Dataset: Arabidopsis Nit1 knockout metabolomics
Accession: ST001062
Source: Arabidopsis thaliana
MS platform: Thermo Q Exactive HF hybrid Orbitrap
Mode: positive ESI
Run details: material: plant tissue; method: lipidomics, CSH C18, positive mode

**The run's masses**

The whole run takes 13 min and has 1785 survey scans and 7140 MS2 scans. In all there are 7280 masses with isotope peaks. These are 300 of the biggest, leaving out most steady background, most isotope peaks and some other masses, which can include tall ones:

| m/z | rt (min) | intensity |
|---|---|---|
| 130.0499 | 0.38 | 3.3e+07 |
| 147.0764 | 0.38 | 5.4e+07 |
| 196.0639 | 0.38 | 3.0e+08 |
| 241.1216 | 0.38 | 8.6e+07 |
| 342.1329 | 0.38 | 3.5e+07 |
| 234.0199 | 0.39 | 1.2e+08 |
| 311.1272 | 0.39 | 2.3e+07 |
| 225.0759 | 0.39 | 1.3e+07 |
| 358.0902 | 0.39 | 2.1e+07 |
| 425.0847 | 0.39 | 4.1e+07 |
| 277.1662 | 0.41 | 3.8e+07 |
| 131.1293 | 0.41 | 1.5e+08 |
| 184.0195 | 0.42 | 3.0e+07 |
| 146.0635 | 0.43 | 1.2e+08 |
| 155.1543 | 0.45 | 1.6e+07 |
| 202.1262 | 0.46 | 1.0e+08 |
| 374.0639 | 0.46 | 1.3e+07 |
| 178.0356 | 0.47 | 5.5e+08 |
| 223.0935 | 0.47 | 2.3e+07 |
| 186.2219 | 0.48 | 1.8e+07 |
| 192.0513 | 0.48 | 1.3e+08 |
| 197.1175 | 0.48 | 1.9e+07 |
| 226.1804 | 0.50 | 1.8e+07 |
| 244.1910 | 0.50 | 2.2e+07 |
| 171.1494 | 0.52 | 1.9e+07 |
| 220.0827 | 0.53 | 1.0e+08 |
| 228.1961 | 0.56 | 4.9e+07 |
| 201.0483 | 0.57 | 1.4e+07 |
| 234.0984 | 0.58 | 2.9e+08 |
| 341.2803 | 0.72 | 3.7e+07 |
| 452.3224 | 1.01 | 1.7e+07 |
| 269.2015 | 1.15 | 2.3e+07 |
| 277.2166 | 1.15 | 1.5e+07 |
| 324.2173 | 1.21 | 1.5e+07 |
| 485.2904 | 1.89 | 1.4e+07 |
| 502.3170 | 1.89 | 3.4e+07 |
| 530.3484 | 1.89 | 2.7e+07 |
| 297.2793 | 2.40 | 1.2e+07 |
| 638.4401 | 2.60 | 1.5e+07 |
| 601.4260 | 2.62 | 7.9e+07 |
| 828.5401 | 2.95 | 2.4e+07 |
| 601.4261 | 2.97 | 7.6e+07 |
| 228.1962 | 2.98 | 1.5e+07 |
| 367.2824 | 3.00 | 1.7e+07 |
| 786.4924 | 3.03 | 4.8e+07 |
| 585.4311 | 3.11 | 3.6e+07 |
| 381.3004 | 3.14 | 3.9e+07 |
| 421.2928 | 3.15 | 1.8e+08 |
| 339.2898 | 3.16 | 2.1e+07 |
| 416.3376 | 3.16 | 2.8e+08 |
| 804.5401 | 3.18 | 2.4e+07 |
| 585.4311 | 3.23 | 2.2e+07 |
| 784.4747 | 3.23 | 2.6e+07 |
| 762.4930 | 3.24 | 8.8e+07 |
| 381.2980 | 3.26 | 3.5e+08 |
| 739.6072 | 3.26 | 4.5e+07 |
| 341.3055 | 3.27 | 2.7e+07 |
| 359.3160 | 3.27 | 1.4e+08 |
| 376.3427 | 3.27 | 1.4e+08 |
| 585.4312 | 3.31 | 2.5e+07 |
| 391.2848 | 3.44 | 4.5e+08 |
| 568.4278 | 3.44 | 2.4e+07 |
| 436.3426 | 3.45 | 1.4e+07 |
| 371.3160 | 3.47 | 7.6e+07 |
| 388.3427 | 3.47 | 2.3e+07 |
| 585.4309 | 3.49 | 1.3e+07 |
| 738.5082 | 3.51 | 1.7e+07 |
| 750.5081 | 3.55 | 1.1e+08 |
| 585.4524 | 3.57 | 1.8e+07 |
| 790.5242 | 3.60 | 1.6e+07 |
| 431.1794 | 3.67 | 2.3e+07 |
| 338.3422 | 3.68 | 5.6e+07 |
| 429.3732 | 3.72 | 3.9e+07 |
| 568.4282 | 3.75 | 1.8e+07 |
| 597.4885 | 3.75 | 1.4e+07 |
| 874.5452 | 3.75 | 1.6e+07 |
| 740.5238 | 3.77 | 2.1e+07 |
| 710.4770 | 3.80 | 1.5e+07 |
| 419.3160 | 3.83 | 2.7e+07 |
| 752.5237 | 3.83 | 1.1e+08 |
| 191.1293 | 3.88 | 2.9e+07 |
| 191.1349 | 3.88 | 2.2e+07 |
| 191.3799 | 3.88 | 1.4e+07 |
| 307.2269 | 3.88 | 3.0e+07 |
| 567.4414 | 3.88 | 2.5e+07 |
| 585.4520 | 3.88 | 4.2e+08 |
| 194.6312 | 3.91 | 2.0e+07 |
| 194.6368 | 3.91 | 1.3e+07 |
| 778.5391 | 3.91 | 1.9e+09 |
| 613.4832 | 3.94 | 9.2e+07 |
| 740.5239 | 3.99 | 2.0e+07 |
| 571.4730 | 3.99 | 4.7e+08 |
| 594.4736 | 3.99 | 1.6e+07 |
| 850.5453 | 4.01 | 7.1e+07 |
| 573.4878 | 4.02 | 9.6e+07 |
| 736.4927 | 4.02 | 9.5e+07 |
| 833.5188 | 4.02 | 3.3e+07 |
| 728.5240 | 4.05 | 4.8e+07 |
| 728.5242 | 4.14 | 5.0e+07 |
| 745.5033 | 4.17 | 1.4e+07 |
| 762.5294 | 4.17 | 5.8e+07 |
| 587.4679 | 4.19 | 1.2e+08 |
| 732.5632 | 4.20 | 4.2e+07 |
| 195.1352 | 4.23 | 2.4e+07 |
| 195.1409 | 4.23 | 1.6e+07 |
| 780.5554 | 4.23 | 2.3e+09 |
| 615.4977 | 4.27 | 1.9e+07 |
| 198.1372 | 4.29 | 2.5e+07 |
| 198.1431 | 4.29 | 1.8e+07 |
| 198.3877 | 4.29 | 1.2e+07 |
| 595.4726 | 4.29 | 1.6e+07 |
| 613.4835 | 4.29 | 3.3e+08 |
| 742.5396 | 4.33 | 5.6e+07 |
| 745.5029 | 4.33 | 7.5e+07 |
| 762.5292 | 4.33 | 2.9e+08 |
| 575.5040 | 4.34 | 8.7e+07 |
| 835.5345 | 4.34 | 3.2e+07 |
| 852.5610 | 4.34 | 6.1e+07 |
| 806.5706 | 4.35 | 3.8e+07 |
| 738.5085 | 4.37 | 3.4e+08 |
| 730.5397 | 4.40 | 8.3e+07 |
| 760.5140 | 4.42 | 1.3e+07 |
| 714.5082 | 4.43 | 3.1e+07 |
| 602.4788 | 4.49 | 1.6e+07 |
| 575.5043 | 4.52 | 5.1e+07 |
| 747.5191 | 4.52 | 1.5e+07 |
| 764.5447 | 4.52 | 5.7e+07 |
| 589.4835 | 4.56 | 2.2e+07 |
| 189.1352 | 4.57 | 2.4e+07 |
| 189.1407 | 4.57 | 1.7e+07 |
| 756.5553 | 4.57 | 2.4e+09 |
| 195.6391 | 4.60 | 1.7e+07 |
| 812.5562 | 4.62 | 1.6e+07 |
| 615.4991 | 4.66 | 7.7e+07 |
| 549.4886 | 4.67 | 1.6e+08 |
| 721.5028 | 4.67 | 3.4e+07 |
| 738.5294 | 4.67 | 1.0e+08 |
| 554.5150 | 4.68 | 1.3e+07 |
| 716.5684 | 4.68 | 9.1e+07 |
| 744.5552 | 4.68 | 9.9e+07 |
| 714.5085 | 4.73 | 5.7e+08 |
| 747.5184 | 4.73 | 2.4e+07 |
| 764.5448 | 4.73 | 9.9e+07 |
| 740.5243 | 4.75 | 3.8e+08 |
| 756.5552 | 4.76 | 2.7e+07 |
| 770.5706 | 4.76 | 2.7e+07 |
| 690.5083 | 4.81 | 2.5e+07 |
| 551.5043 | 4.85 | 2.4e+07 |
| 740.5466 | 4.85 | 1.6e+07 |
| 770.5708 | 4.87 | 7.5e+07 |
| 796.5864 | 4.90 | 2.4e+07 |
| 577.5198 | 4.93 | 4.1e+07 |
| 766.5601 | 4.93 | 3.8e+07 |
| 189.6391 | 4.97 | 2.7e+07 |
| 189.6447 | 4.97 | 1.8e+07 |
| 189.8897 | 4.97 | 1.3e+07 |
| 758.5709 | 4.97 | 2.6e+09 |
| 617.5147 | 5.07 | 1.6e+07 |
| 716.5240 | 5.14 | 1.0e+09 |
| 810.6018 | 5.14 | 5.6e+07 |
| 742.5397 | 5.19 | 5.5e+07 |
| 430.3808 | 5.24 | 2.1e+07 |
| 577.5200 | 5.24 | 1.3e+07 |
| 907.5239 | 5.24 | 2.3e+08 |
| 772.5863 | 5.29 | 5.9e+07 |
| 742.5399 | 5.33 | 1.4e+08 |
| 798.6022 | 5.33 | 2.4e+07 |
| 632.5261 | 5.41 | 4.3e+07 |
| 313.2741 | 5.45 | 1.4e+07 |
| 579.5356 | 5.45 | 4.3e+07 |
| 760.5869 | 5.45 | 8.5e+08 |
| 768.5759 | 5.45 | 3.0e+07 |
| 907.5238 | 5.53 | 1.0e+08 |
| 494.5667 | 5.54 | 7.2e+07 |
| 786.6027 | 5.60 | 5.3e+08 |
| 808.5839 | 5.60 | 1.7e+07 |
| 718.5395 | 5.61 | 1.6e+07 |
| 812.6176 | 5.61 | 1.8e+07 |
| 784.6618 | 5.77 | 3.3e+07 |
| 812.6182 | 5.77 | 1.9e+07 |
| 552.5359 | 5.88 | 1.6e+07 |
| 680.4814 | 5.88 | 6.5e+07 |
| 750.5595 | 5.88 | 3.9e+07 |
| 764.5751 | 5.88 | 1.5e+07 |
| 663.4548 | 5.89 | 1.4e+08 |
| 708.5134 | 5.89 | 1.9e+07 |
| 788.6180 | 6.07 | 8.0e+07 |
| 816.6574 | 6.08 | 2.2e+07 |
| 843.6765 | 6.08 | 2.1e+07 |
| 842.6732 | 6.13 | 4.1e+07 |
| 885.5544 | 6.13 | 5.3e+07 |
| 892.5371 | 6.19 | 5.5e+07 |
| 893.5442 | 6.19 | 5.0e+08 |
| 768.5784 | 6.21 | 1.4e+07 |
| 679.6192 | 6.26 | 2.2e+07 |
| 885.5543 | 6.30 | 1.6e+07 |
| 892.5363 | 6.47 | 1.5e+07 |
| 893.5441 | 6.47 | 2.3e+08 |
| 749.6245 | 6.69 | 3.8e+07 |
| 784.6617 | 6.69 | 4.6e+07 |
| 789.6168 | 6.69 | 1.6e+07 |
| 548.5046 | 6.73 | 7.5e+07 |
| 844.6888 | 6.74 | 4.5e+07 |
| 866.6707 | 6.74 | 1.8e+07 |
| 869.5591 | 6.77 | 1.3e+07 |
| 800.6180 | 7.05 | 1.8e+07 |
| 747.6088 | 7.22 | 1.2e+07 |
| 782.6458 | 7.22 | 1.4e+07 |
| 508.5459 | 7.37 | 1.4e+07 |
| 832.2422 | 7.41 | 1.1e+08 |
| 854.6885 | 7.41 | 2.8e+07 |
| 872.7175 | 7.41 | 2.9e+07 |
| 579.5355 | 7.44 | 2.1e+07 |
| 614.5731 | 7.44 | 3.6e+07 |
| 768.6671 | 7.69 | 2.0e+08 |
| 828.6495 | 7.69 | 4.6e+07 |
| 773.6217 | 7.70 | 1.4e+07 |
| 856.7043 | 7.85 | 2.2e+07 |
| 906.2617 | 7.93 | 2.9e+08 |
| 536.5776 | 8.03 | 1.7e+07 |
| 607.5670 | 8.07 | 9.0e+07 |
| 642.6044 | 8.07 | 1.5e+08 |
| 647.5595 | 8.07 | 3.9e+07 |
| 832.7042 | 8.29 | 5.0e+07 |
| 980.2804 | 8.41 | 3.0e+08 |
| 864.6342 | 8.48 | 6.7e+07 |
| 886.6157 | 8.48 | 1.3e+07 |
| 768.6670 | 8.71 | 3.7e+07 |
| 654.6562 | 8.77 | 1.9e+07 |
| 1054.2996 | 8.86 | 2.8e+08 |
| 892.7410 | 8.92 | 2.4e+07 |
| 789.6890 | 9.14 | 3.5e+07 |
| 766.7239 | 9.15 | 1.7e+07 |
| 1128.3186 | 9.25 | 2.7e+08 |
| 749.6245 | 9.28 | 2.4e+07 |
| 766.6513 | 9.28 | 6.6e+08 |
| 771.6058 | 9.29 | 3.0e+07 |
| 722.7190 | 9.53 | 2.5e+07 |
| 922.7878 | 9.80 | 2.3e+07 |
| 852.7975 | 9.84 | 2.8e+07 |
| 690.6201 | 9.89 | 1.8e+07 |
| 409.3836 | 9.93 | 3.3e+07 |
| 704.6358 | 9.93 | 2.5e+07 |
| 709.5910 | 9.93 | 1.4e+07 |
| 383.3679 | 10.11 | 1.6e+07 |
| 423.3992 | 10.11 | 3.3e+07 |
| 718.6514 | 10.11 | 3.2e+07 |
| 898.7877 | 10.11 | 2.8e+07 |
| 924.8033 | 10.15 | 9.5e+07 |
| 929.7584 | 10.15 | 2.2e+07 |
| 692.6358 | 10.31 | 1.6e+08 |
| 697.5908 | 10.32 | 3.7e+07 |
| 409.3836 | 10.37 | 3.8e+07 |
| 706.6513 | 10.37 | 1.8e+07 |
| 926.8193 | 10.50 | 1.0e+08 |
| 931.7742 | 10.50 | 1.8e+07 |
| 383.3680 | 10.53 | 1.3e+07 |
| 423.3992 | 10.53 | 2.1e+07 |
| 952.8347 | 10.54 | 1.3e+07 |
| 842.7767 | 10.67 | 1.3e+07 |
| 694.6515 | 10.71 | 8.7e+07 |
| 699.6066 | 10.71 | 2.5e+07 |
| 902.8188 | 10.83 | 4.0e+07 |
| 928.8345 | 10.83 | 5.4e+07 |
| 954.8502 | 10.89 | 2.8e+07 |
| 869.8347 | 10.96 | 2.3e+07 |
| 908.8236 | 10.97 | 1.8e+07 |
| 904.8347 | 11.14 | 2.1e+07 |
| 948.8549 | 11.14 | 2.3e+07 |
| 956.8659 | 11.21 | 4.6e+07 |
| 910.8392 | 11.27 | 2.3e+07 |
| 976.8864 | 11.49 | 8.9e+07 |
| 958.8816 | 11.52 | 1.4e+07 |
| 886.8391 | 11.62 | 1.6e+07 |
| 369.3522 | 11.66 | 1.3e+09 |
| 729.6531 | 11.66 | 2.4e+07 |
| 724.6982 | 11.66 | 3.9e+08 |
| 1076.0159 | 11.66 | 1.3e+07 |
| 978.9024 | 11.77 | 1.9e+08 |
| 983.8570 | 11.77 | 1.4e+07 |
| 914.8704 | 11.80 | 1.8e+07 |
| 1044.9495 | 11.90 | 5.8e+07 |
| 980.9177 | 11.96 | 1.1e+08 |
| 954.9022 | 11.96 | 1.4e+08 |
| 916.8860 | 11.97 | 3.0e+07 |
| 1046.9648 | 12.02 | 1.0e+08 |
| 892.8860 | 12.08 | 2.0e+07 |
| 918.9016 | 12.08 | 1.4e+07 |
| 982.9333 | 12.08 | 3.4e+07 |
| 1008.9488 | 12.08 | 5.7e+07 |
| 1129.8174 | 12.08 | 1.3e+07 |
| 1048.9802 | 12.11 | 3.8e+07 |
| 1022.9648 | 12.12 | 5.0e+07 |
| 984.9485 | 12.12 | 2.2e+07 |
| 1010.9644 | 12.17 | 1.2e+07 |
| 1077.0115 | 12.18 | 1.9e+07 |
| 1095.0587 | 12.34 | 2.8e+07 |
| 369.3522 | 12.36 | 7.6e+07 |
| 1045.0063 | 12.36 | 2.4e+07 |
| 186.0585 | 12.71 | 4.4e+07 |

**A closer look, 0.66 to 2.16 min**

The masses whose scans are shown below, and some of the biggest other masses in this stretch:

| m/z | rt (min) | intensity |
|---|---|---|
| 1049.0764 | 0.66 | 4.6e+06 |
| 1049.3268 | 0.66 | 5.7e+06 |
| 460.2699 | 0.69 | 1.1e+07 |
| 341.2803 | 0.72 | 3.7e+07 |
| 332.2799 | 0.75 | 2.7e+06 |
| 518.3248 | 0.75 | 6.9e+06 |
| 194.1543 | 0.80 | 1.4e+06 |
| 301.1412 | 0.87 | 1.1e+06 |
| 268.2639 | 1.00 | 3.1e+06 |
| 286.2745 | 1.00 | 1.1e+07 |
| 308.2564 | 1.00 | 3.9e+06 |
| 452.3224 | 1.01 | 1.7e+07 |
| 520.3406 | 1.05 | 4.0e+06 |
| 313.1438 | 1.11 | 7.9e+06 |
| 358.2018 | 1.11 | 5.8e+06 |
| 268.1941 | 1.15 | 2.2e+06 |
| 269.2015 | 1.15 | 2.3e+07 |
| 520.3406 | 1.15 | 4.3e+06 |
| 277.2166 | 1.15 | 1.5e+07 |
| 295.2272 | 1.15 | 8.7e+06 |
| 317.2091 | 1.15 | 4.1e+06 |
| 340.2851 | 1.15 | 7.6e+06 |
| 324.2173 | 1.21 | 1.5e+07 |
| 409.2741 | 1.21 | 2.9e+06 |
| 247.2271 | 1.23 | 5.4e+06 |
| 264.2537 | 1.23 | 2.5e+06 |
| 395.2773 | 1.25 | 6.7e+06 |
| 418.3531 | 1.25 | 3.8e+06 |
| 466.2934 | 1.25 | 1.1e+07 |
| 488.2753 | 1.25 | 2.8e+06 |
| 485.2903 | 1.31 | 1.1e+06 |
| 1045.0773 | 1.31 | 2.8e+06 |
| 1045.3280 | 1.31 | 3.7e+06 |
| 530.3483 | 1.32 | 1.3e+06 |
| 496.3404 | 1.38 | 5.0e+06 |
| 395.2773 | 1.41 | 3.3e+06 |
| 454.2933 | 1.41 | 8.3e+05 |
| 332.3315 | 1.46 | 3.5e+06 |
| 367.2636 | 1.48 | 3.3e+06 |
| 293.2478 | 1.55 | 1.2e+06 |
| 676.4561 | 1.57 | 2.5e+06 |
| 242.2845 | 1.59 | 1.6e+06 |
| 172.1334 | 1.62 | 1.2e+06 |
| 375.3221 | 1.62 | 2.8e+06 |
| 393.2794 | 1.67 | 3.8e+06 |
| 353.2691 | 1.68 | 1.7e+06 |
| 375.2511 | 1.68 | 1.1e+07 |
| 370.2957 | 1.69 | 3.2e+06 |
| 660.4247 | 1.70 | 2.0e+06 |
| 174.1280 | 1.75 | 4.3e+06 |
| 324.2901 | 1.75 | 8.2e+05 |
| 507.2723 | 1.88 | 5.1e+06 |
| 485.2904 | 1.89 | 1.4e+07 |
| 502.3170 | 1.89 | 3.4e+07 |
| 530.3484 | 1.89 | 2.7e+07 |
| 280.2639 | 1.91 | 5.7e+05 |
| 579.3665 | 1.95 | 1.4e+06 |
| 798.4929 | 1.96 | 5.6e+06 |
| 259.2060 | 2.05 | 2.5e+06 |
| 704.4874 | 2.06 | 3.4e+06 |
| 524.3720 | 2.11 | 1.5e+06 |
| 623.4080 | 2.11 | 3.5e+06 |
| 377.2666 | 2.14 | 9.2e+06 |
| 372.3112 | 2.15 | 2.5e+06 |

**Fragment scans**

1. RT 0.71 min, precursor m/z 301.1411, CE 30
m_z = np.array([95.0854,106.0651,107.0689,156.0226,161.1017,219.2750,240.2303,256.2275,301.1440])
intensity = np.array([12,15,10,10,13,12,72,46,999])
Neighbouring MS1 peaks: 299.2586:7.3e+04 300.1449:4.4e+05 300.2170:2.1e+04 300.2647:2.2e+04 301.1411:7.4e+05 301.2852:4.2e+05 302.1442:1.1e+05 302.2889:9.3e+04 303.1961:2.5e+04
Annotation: Small ions: 106.0651 C7H8N+, 95.0854 C7H11+.

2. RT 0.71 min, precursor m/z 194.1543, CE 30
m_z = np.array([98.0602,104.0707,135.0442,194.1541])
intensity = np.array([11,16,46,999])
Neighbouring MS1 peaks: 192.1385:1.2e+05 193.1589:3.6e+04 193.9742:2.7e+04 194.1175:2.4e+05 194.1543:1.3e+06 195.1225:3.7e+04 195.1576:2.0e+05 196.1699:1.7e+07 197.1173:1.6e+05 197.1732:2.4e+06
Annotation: Tentative composition C12H20NO+. This ion alone may not settle the call.

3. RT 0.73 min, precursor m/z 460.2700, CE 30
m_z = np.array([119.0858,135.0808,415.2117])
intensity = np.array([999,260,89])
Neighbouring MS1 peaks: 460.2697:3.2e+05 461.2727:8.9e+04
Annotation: Tentative composition C26H38NO6+. This scan alone may not settle the call.
Peak formulas, by exact mass:
- 415.2117 C24H31O6+ loss of C2H7N
- 135.0808 C9H11O+
- 119.0858 C9H11+

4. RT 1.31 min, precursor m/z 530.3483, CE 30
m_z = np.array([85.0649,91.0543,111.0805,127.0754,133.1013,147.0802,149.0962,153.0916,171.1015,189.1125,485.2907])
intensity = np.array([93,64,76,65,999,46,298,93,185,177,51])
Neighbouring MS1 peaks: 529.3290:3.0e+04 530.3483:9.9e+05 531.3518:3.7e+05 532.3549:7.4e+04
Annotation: Ion formula C31H48NO6+; adduct and structure open.
Peak formulas, by exact mass:
- 485.2907 C29H41O6+ loss of C2H7N
- 189.1125 C9H17O4+
- 171.1015 C9H15O3+
- 153.0916 C9H13O2+
- 149.0962 C10H13O+
- 147.0802 C10H11O+
- 133.1013 C10H13+
- 127.0754 C7H11O2+
- 111.0805 C7H11O+
- 91.0543 C7H7+
- 85.0649 C5H9O+

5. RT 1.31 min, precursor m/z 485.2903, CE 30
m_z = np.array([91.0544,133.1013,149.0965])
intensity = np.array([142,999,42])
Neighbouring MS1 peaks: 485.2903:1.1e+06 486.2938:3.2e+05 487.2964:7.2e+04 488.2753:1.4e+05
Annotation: Level 3: C29H40O6 | [M+H]+ | CCCc1ccc(C2OC(C(O)CO)C3OC(c4ccc(CCC)cc4)OC(CCC)C3O2)cc1 or isomer.
Peak formulas, by exact mass:
- 149.0965 C10H13O+
- 133.1013 C10H13+
- 91.0544 C7H7+

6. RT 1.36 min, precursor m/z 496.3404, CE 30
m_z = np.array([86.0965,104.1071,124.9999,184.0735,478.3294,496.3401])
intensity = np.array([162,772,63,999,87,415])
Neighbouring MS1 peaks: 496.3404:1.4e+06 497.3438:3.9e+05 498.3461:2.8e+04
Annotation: lysophosphatidylcholine; LPC 16:0; C24H50NO7P; [M+H]+.
Peak formulas, by exact mass:
- 496.3401 C24H51NO7P+ precursor
- 478.3294 C24H49NO6P+ loss of H2O
- 184.0735 C5H15NO4P+
- 124.9999 C2H6O4P+
- 104.1071 C5H14NO+
- 86.0965 C5H12N+

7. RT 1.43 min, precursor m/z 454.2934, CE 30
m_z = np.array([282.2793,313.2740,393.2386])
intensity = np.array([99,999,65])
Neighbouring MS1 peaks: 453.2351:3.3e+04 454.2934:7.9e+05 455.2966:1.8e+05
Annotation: Level 3: LPE 16:0 | C21H44NO7P | [M+H]+.
Peak formulas, by exact mass:
- 313.2740 C19H37O3+
- 282.2793 C18H36NO+

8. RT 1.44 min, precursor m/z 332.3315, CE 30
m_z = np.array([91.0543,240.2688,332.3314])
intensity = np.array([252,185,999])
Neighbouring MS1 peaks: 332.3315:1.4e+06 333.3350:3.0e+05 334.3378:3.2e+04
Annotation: [M]+ of C23H42N: Benzyl-dimethyl-tetradecylammonium, CCCCCCCCCCCCCC[N+](C)(C)Cc1ccccc1, or an isomer much like it. Class: Benzene and substituted derivatives.
Peak formulas, by exact mass:
- 332.3314 C23H42N+ precursor
- 240.2688 C16H34N+ loss of C7H8
- 91.0543 C7H7+

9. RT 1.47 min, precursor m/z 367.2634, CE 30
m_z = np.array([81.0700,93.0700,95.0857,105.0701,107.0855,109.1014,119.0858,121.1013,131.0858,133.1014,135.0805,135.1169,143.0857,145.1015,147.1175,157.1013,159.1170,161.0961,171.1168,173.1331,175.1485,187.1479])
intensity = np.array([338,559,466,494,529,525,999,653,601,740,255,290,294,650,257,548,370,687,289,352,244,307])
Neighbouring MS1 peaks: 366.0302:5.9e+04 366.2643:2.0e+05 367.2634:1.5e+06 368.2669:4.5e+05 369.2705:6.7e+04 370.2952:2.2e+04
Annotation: Ion formula C25H35O2+; adduct and structure open.
Peak formulas, by exact mass:
- 187.1479 C14H19+
- 175.1485 C13H19+
- 173.1331 C13H17+
- 171.1168 C13H15+
- 161.0961 C11H13O+
- 159.1170 C12H15+
- 157.1013 C12H13+
- 147.1175 C11H15+
- 145.1015 C11H13+
- 143.0857 C11H11+
- 135.1169 C10H15+
- 135.0805 C9H11O+
- 133.1014 C10H13+
- 131.0858 C10H11+
- 119.0858 C9H11+
- 109.1014 C8H13+
- 107.0855 C8H11+
- 105.0701 C8H9+
- 95.0857 C7H11+
- 93.0700 C7H9+
- 81.0700 C6H9+
Candidates, with the chance of each:
- CC(C=O)=CC=CC=C(C)C=CC=C(C)C=CC1C(C)=CC(O)CC1(C)C as [M+H]+ 0.19
- CC(C=O)=CC=CC=C(C)C=CC=C(C)C=CC1(O)C(C)(C)CCCC1(C)O as [M+H-H2O]+ 0.08
- none of these 0.73

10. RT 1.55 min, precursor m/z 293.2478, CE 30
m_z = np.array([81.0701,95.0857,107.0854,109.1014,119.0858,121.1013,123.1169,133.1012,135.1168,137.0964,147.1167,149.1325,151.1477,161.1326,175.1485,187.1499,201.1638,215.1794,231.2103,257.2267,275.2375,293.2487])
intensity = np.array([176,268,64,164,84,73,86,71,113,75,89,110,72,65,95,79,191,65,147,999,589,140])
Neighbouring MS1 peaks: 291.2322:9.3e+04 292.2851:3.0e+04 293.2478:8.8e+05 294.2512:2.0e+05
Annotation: C19H33O2+; most likely C19H32O2 as [M+H]+. No structure assigned.
Peak formulas, by exact mass:
- 293.2487 C19H33O2+ precursor
- 275.2375 C19H31O+ loss of H2O
- 257.2267 C19H29+ loss of 2 H2O
- 231.2103 C17H27+ loss of C2H6O2
- 215.1794 C16H23+
- 175.1485 C13H19+
- 161.1326 C12H17+
- 151.1477 C11H19+
- 149.1325 C11H17+
- 147.1167 C11H15+
- 137.0964 C9H13O+
- 135.1168 C10H15+
- 133.1012 C10H13+
- 123.1169 C9H15+
- 119.0858 C9H11+
- 109.1014 C8H13+
- 107.0854 C8H11+
- 95.0857 C7H11+
- 81.0701 C6H9+

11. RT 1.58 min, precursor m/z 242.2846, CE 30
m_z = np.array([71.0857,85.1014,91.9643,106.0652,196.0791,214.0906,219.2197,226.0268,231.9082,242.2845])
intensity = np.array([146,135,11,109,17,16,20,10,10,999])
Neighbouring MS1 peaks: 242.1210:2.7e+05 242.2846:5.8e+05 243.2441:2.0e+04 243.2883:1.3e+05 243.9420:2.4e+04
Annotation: Ion formula C16H36N+; adduct and structure open.
Peak formulas, by exact mass:
- 242.2845 C16H36N+ precursor
- 85.1014 C6H13+
- 71.0857 C5H11+

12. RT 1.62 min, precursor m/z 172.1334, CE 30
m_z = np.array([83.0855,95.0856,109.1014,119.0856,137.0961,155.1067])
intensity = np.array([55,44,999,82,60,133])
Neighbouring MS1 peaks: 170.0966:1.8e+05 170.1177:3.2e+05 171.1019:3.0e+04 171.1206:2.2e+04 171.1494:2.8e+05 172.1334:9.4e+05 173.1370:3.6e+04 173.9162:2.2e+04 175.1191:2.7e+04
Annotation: C9H18NO2+; most likely C9H14O2 as [M+NH4]+. No structure assigned.
Peak formulas, by exact mass:
- 155.1067 C9H15O2+ loss of NH3
- 137.0961 C9H13O+ loss of H2O + NH3
- 119.0856 C9H11+ loss of 2 H2O + NH3
- 109.1014 C8H13+ loss of CH5NO2
- 95.0856 C7H11+ loss of C2H7NO2
- 83.0855 C6H11+ loss of C3H7NO2

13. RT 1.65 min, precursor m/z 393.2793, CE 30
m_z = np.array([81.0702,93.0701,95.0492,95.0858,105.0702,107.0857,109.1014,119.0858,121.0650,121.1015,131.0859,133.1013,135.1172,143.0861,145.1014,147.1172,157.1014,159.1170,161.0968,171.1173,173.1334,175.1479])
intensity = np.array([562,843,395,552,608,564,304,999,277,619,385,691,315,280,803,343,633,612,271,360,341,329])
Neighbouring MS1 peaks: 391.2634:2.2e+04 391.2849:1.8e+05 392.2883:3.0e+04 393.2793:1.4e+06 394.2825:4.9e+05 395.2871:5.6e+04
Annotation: C27H37O2+; most likely C27H36O2 as [M+H]+. No structure assigned.
Peak formulas, by exact mass:
- 175.1479 C13H19+
- 173.1334 C13H17+
- 171.1173 C13H15+
- 161.0968 C11H13O+
- 159.1170 C12H15+
- 157.1014 C12H13+
- 147.1172 C11H15+
- 145.1014 C11H13+
- 143.0861 C11H11+
- 135.1172 C10H15+
- 133.1013 C10H13+
- 131.0859 C10H11+
- 121.0650 C8H9O+
- 119.0858 C9H11+
- 109.1014 C8H13+
- 107.0857 C8H11+
- 105.0702 C8H9+
- 95.0858 C7H11+
- 95.0492 C6H7O+
- 93.0701 C7H9+
- 81.0702 C6H9+
Candidates for C27H36O2 [M+H]+, with the chance of each:
- 3-hydroxy-10'-apo-alpha-carotenal, CC(C=CC=O)=CC=CC=C(C)C=CC=C(C)C=CC1C(C)=CC(O)CC1(C)C 0.37
- none of these 0.63

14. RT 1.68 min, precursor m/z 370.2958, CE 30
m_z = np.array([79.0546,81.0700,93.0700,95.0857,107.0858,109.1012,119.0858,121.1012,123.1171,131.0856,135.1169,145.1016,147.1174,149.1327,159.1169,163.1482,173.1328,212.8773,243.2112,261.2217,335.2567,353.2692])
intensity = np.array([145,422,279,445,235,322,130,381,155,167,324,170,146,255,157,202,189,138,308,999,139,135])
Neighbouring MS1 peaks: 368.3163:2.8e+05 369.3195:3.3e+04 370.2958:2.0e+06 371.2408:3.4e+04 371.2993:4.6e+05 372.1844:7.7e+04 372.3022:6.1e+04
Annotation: Level 3: C21H36O4 | [M+NH4]+ | MG 18:3 or isomer. The chain is known only by its carbons and double bonds.
Peak formulas, by exact mass:
- 261.2217 C18H29O+
- 243.2112 C18H27+
- 173.1328 C13H17+
- 163.1482 C12H19+
- 159.1169 C12H15+
- 149.1327 C11H17+
- 147.1174 C11H15+
- 145.1016 C11H13+
- 135.1169 C10H15+
- 131.0856 C10H11+
- 123.1171 C9H15+
- 119.0858 C9H11+
- 109.1012 C8H13+
- 107.0858 C8H11+
- 95.0857 C7H11+
- 93.0700 C7H9+
- 81.0700 C6H9+
- 79.0546 C6H7+

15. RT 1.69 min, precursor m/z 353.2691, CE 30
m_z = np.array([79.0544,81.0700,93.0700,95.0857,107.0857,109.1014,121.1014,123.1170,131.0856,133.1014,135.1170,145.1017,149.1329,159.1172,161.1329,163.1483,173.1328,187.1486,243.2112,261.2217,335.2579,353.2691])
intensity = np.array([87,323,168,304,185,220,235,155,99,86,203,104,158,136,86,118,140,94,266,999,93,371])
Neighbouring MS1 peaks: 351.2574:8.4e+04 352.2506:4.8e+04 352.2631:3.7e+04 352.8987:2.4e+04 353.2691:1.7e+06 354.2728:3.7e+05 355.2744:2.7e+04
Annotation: Appears at about the same time as scan 14, and together they fit one molecule, C21H36O4, as [M+NH4]+ there and [M+H]+ here. Tentatively the lipid MG 18:3 (C21H36O4, [M+H]+).
Peak formulas, by exact mass:
- 353.2691 C21H37O4+ precursor
- 335.2579 C21H35O3+ loss of H2O
- 261.2217 C18H29O+ loss of C3H8O3
- 243.2112 C18H27+
- 187.1486 C14H19+
- 173.1328 C13H17+
- 163.1483 C12H19+
- 161.1329 C12H17+
- 159.1172 C12H15+
- 149.1329 C11H17+
- 145.1017 C11H13+
- 135.1170 C10H15+
- 133.1014 C10H13+
- 131.0856 C10H11+
- 123.1170 C9H15+
- 109.1014 C8H13+
- 107.0857 C8H11+
- 95.0857 C7H11+
- 93.0700 C7H9+
- 81.0700 C6H9+
- 79.0544 C6H7+

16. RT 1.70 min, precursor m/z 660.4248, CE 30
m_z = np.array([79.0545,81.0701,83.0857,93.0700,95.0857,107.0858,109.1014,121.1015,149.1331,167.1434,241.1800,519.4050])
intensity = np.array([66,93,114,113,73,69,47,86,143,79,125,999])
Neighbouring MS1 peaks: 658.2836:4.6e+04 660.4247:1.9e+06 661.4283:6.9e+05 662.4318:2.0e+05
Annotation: Ion formula C34H63NO9P+; adduct and structure open.
Peak formulas, by exact mass:
- 519.4050 C32H55O5+
- 241.1800 C14H25O3+
- 167.1434 C11H19O+
- 149.1331 C11H17+
- 109.1014 C8H13+
- 107.0858 C8H11+
- 95.0857 C7H11+
- 93.0700 C7H9+
- 83.0857 C6H11+
- 81.0701 C6H9+
- 79.0545 C6H7+

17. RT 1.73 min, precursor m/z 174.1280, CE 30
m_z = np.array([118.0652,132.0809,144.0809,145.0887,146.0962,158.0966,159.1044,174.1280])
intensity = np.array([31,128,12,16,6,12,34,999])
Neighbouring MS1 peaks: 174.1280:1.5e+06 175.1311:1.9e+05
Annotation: Level 2: 2,2,4-Trimethyl-1,2-dihydroquinoline | C12H15N | [M+H]+ | CC1=CC(C)(C)Nc2ccccc21.
Peak formulas, by exact mass:
- 174.1280 C12H16N+ precursor
- 159.1044 C11H13N+•
- 158.0966 C11H12N+ loss of CH4
- 145.0887 C10H11N+•
- 144.0809 C10H10N+ loss of C2H6
- 132.0809 C9H10N+ loss of C3H6
- 118.0652 C8H8N+ loss of C4H8

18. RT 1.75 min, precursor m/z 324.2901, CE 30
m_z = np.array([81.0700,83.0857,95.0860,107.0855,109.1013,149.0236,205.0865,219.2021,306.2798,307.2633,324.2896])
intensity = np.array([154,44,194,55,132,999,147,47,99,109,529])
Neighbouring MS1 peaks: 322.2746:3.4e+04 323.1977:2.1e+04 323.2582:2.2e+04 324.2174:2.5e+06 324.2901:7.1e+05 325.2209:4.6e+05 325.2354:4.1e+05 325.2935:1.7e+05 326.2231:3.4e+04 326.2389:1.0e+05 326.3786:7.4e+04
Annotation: Ion formula C20H38NO2+; adduct and structure open. Some main peaks are unassigned, so the spectrum may be mixed. The spectrum may be mixed.

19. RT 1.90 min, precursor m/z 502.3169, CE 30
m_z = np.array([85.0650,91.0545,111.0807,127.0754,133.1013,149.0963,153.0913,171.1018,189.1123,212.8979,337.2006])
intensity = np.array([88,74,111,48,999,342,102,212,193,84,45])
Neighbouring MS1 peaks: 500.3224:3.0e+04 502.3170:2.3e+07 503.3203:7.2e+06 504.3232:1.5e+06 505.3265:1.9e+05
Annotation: C29H40O6, [M+NH4]+: CCCc1ccc(C2OC(C(O)CO)C3OC(c4ccc(CCC)cc4)OC(CCC)C3O2)cc1 or an isomer (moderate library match).
Peak formulas, by exact mass:
- 189.1123 C9H17O4+
- 171.1018 C9H15O3+
- 153.0913 C9H13O2+
- 149.0963 C10H13O+
- 133.1013 C10H13+
- 91.0545 C7H7+
- 85.0650 C5H9O+

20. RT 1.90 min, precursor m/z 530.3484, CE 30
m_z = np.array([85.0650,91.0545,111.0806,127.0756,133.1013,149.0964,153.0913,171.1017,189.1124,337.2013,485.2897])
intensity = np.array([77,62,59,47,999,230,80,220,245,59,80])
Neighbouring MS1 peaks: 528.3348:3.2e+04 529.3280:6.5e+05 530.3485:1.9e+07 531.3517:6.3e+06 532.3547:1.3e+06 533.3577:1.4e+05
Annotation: Ion formula C31H48NO6+; adduct and structure open.
Peak formulas, by exact mass:
- 485.2897 C29H41O6+ loss of C2H7N
- 337.2013 C19H29O5+
- 189.1124 C9H17O4+
- 171.1017 C9H15O3+
- 153.0913 C9H13O2+
- 149.0964 C10H13O+
- 133.1013 C10H13+
- 127.0756 C7H11O2+
- 111.0806 C7H11O+
- 91.0545 C7H7+
- 85.0650 C5H9O+

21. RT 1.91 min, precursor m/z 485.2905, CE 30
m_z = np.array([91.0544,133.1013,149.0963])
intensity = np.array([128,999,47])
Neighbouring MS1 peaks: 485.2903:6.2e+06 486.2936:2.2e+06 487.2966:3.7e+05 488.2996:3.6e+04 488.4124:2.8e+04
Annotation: Elutes with scan 19, and together they fit one molecule, C29H40O6, as [M+NH4]+ there and [M+H]+ here. C29H40O6, [M+H]+: C(O)(CO)C1OC(c2ccc(CCC)cc2)OC2C(CCC)OC(c3ccc(CCC)cc3)OC12 or an isomer (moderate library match).
Peak formulas, by exact mass:
- 149.0963 C10H13O+
- 133.1013 C10H13+
- 91.0544 C7H7+

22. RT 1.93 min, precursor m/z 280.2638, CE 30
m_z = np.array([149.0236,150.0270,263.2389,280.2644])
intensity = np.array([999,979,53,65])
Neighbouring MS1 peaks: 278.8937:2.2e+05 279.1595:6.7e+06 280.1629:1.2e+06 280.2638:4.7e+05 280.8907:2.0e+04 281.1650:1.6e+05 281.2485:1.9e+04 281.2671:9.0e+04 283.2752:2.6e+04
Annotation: Tentative composition C18H34NO+. This spectrum alone may not be enough to confirm it. Some main peaks are unassigned, so the spectrum may be mixed. The spectrum may be mixed.

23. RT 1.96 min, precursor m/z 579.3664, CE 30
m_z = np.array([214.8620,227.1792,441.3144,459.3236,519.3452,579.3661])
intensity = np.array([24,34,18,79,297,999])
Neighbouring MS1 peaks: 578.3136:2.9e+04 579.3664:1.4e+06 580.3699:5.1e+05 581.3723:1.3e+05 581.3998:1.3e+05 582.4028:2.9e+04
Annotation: C34H52NaO6+; most likely C34H52O6 as [M+Na]+. No structure assigned.
Peak formulas, by exact mass:
- 579.3661 C34H52NaO6+ precursor
- 519.3452 C32H48NaO4+ loss of C2H4O2
- 459.3236 C30H44NaO2+
- 441.3144 C30H42NaO+
- 227.1792 C17H23+
Candidates for C34H52O6 [M+Na]+, with the chance of each:
- CC(=O)OC1C=C2C(CCC(OC(C)=O)C2(C)C)C2(C=O)CCC3(C)C(C(C)CC=CC(C)(C)O)CCC3(C)C12 0.22
- none of these 0.78

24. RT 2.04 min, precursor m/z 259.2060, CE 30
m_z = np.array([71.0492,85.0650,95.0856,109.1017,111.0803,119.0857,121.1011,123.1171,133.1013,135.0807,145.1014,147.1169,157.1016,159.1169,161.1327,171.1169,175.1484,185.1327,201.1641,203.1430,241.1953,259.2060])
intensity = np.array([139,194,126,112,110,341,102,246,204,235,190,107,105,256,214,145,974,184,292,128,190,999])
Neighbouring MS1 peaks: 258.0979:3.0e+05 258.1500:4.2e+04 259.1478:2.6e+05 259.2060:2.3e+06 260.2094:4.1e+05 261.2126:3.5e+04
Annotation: Ion formula C18H27O+; adduct and structure open.
Peak formulas, by exact mass:
- 259.2060 C18H27O+ precursor
- 241.1953 C18H25+ loss of H2O
- 203.1430 C14H19O+ loss of C4H8
- 201.1641 C15H21+ loss of C3H6O
- 185.1327 C14H17+ loss of C4H10O
- 175.1484 C13H19+ loss of C5H8O
- 171.1169 C13H15+ loss of C5H12O
- 161.1327 C12H17+ loss of C6H10O
- 159.1169 C12H15+
- 157.1016 C12H13+
- 147.1169 C11H15+
- 145.1014 C11H13+
- 135.0807 C9H11O+
- 133.1013 C10H13+
- 123.1171 C9H15+
- 119.0857 C9H11+
- 111.0803 C7H11O+
- 109.1017 C8H13+
- 95.0856 C7H11+
- 85.0650 C5H9O+
- 71.0492 C4H7O+

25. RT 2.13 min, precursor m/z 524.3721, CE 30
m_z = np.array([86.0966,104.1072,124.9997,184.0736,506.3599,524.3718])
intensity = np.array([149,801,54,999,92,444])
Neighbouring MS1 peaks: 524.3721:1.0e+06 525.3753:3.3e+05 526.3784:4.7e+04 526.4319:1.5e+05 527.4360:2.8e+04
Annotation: [M+H]+ of LPC 18:0, C26H54NO7P (rule-based lipid annotation).
Peak formulas, by exact mass:
- 524.3718 C26H55NO7P+ precursor
- 506.3599 C26H53NO6P+ loss of H2O
- 184.0736 C5H15NO4P+
- 124.9997 C2H6O4P+
- 104.1072 C5H14NO+
- 86.0966 C5H12N+

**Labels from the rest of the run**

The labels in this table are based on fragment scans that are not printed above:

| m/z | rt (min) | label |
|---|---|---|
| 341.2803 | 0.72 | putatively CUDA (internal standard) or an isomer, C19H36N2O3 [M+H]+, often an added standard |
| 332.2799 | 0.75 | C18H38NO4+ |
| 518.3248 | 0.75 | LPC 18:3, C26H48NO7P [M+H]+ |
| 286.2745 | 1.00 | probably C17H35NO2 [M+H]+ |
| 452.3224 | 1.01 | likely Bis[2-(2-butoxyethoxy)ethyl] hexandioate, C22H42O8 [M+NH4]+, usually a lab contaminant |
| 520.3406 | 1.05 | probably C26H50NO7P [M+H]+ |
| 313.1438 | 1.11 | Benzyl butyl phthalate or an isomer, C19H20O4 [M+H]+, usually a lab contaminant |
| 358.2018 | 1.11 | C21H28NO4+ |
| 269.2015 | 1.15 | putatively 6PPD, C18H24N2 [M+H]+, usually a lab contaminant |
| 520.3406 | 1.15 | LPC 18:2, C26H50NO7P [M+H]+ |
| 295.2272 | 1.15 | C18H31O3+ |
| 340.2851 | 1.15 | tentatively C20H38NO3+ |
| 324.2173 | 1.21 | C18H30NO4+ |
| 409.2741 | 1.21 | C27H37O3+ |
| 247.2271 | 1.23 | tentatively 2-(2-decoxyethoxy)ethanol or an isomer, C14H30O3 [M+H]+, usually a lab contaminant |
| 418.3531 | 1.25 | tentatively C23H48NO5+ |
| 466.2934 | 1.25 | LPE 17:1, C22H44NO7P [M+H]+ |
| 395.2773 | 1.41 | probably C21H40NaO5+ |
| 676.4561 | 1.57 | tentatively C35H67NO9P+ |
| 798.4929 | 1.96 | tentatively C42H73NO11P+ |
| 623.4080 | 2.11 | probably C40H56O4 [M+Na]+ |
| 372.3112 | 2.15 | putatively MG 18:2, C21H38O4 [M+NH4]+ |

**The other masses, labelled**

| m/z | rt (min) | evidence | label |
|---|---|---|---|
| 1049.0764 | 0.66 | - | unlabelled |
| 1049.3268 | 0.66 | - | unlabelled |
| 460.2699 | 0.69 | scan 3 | tentatively C26H38NO6+ |
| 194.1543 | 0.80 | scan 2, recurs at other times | tentatively C12H20NO+ (perhaps background, or a peak's tail) |
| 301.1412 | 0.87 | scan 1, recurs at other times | unlabelled (perhaps background, or a peak's tail) |
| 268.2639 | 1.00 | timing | probably [M+H-H2O]+ of the molecule that gives 286.2745 (C17H35NO2) |
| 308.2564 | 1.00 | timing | probably [M+Na]+ of the molecule that gives 286.2745 (C17H35NO2) |
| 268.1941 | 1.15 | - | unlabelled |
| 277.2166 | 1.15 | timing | probably [M+H-H2O]+ of the molecule that gives 295.2272 (C18H30O3) |
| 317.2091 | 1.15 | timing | probably [M+Na]+ of the molecule that gives 295.2272 (C18H30O3) |
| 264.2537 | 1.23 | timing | probably [M+NH4]+ of the molecule that gives 247.2271 (tentatively 2-(2-decoxyethoxy)ethanol or an isomer), usually a lab contaminant |
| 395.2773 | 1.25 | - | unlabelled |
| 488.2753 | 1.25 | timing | probably [M+Na]+ of the molecule that gives 466.2934 (LPE 17:1) |
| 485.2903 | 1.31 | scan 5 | tentatively CCCc1ccc(C2OC(C(O)CO)C3OC(c4ccc(CCC)cc4)OC(CCC)C3O2)cc1 or an isomer, C29H40O6 [M+H]+ |
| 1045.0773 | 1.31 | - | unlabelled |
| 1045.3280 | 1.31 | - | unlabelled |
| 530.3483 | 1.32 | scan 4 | C31H48NO6+ |
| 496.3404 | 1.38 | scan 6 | LPC 16:0, C24H50NO7P [M+H]+ |
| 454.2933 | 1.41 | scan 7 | LPE 16:0, C21H44NO7P [M+H]+ |
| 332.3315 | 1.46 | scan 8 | Benzyl-dimethyl-tetradecylammonium or an isomer, C23H42N [M]+, usually a lab contaminant |
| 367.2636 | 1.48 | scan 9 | C25H35O2+ |
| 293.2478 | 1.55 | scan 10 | probably C19H32O2 [M+H]+ |
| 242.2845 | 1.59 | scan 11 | C16H36N+ |
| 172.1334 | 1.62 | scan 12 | probably C9H14O2 [M+NH4]+ |
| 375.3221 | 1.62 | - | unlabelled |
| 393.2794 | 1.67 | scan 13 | probably C27H36O2 [M+H]+ |
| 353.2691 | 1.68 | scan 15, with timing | probably [M+H]+ of the molecule that gives 370.2957 (tentatively MG 18:3 or an isomer) |
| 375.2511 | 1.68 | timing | probably [M+Na]+ of the molecule that gives 370.2957 (tentatively MG 18:3 or an isomer) |
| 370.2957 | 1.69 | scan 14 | tentatively MG 18:3 or an isomer, C21H36O4 [M+NH4]+ |
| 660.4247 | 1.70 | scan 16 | C34H63NO9P+ |
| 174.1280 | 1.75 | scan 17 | putatively 2,2,4-Trimethyl-1,2-dihydroquinoline, C12H15N [M+H]+, usually a lab contaminant |
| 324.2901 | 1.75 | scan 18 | probably C20H38NO2+ (the spectrum may be mixed) |
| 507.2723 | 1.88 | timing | probably [M+Na]+ of the molecule that gives 502.3170 (C29H40O6) |
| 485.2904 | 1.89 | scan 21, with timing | probably [M+H]+ of the molecule that gives 502.3170 (C29H40O6) |
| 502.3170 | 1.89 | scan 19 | tentatively CCCc1ccc(C2OC(C(O)CO)C3OC(c4ccc(CCC)cc4)OC(CCC)C3O2)cc1 or an isomer, C29H40O6 [M+NH4]+ |
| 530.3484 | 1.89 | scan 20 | C31H48NO6+ |
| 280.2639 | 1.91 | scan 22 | tentatively C18H34NO+ (the spectrum may be mixed) |
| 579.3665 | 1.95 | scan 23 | probably C34H52O6 [M+Na]+ |
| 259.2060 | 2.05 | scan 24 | C18H27O+ |
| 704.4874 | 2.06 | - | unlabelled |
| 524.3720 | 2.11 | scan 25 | LPC 18:0, C26H54NO7P [M+H]+ |
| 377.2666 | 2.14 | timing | probably [M+Na]+ of the molecule that gives 372.3112 (putatively MG 18:2) |

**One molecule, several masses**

- At 1.00 min, 3 masses probably come from one molecule, C17H35NO2: 286.2745 [M+H]+, 308.2564 [M+Na]+ and 268.2639 [M+H-H2O]+.
- At 1.15 min, 3 masses probably come from one molecule, C18H30O3: 295.2272 [M+H]+, 317.2091 [M+Na]+ and 277.2166 [M+H-H2O]+.
- At 1.23 min, 2 masses probably come from one molecule, tentatively 2-(2-decoxyethoxy)ethanol or an isomer (C14H30O3), usually a lab contaminant: 247.2271 [M+H]+ and 264.2537 [M+NH4]+.
- At 1.25 min, 2 masses probably come from one molecule, LPE 17:1 (C22H44NO7P): 466.2934 [M+H]+ and 488.2753 [M+Na]+.
- At 1.69 min, 3 masses probably come from one molecule, tentatively MG 18:3 or an isomer (C21H36O4): 370.2957 [M+NH4]+, 353.2691 [M+H]+ and 375.2511 [M+Na]+.
- At 1.89 min, 3 masses probably come from one molecule, tentatively CCCc1ccc(C2OC(C(O)CO)C3OC(c4ccc(CCC)cc4)OC(CCC)C3O2)cc1 or an isomer (C29H40O6): 502.3170 [M+NH4]+, 485.2904 [M+H]+ and 507.2723 [M+Na]+.
- At 2.15 min, 2 masses probably come from one molecule, putatively MG 18:2 (C21H38O4): 372.3112 [M+NH4]+ and 377.2666 [M+Na]+.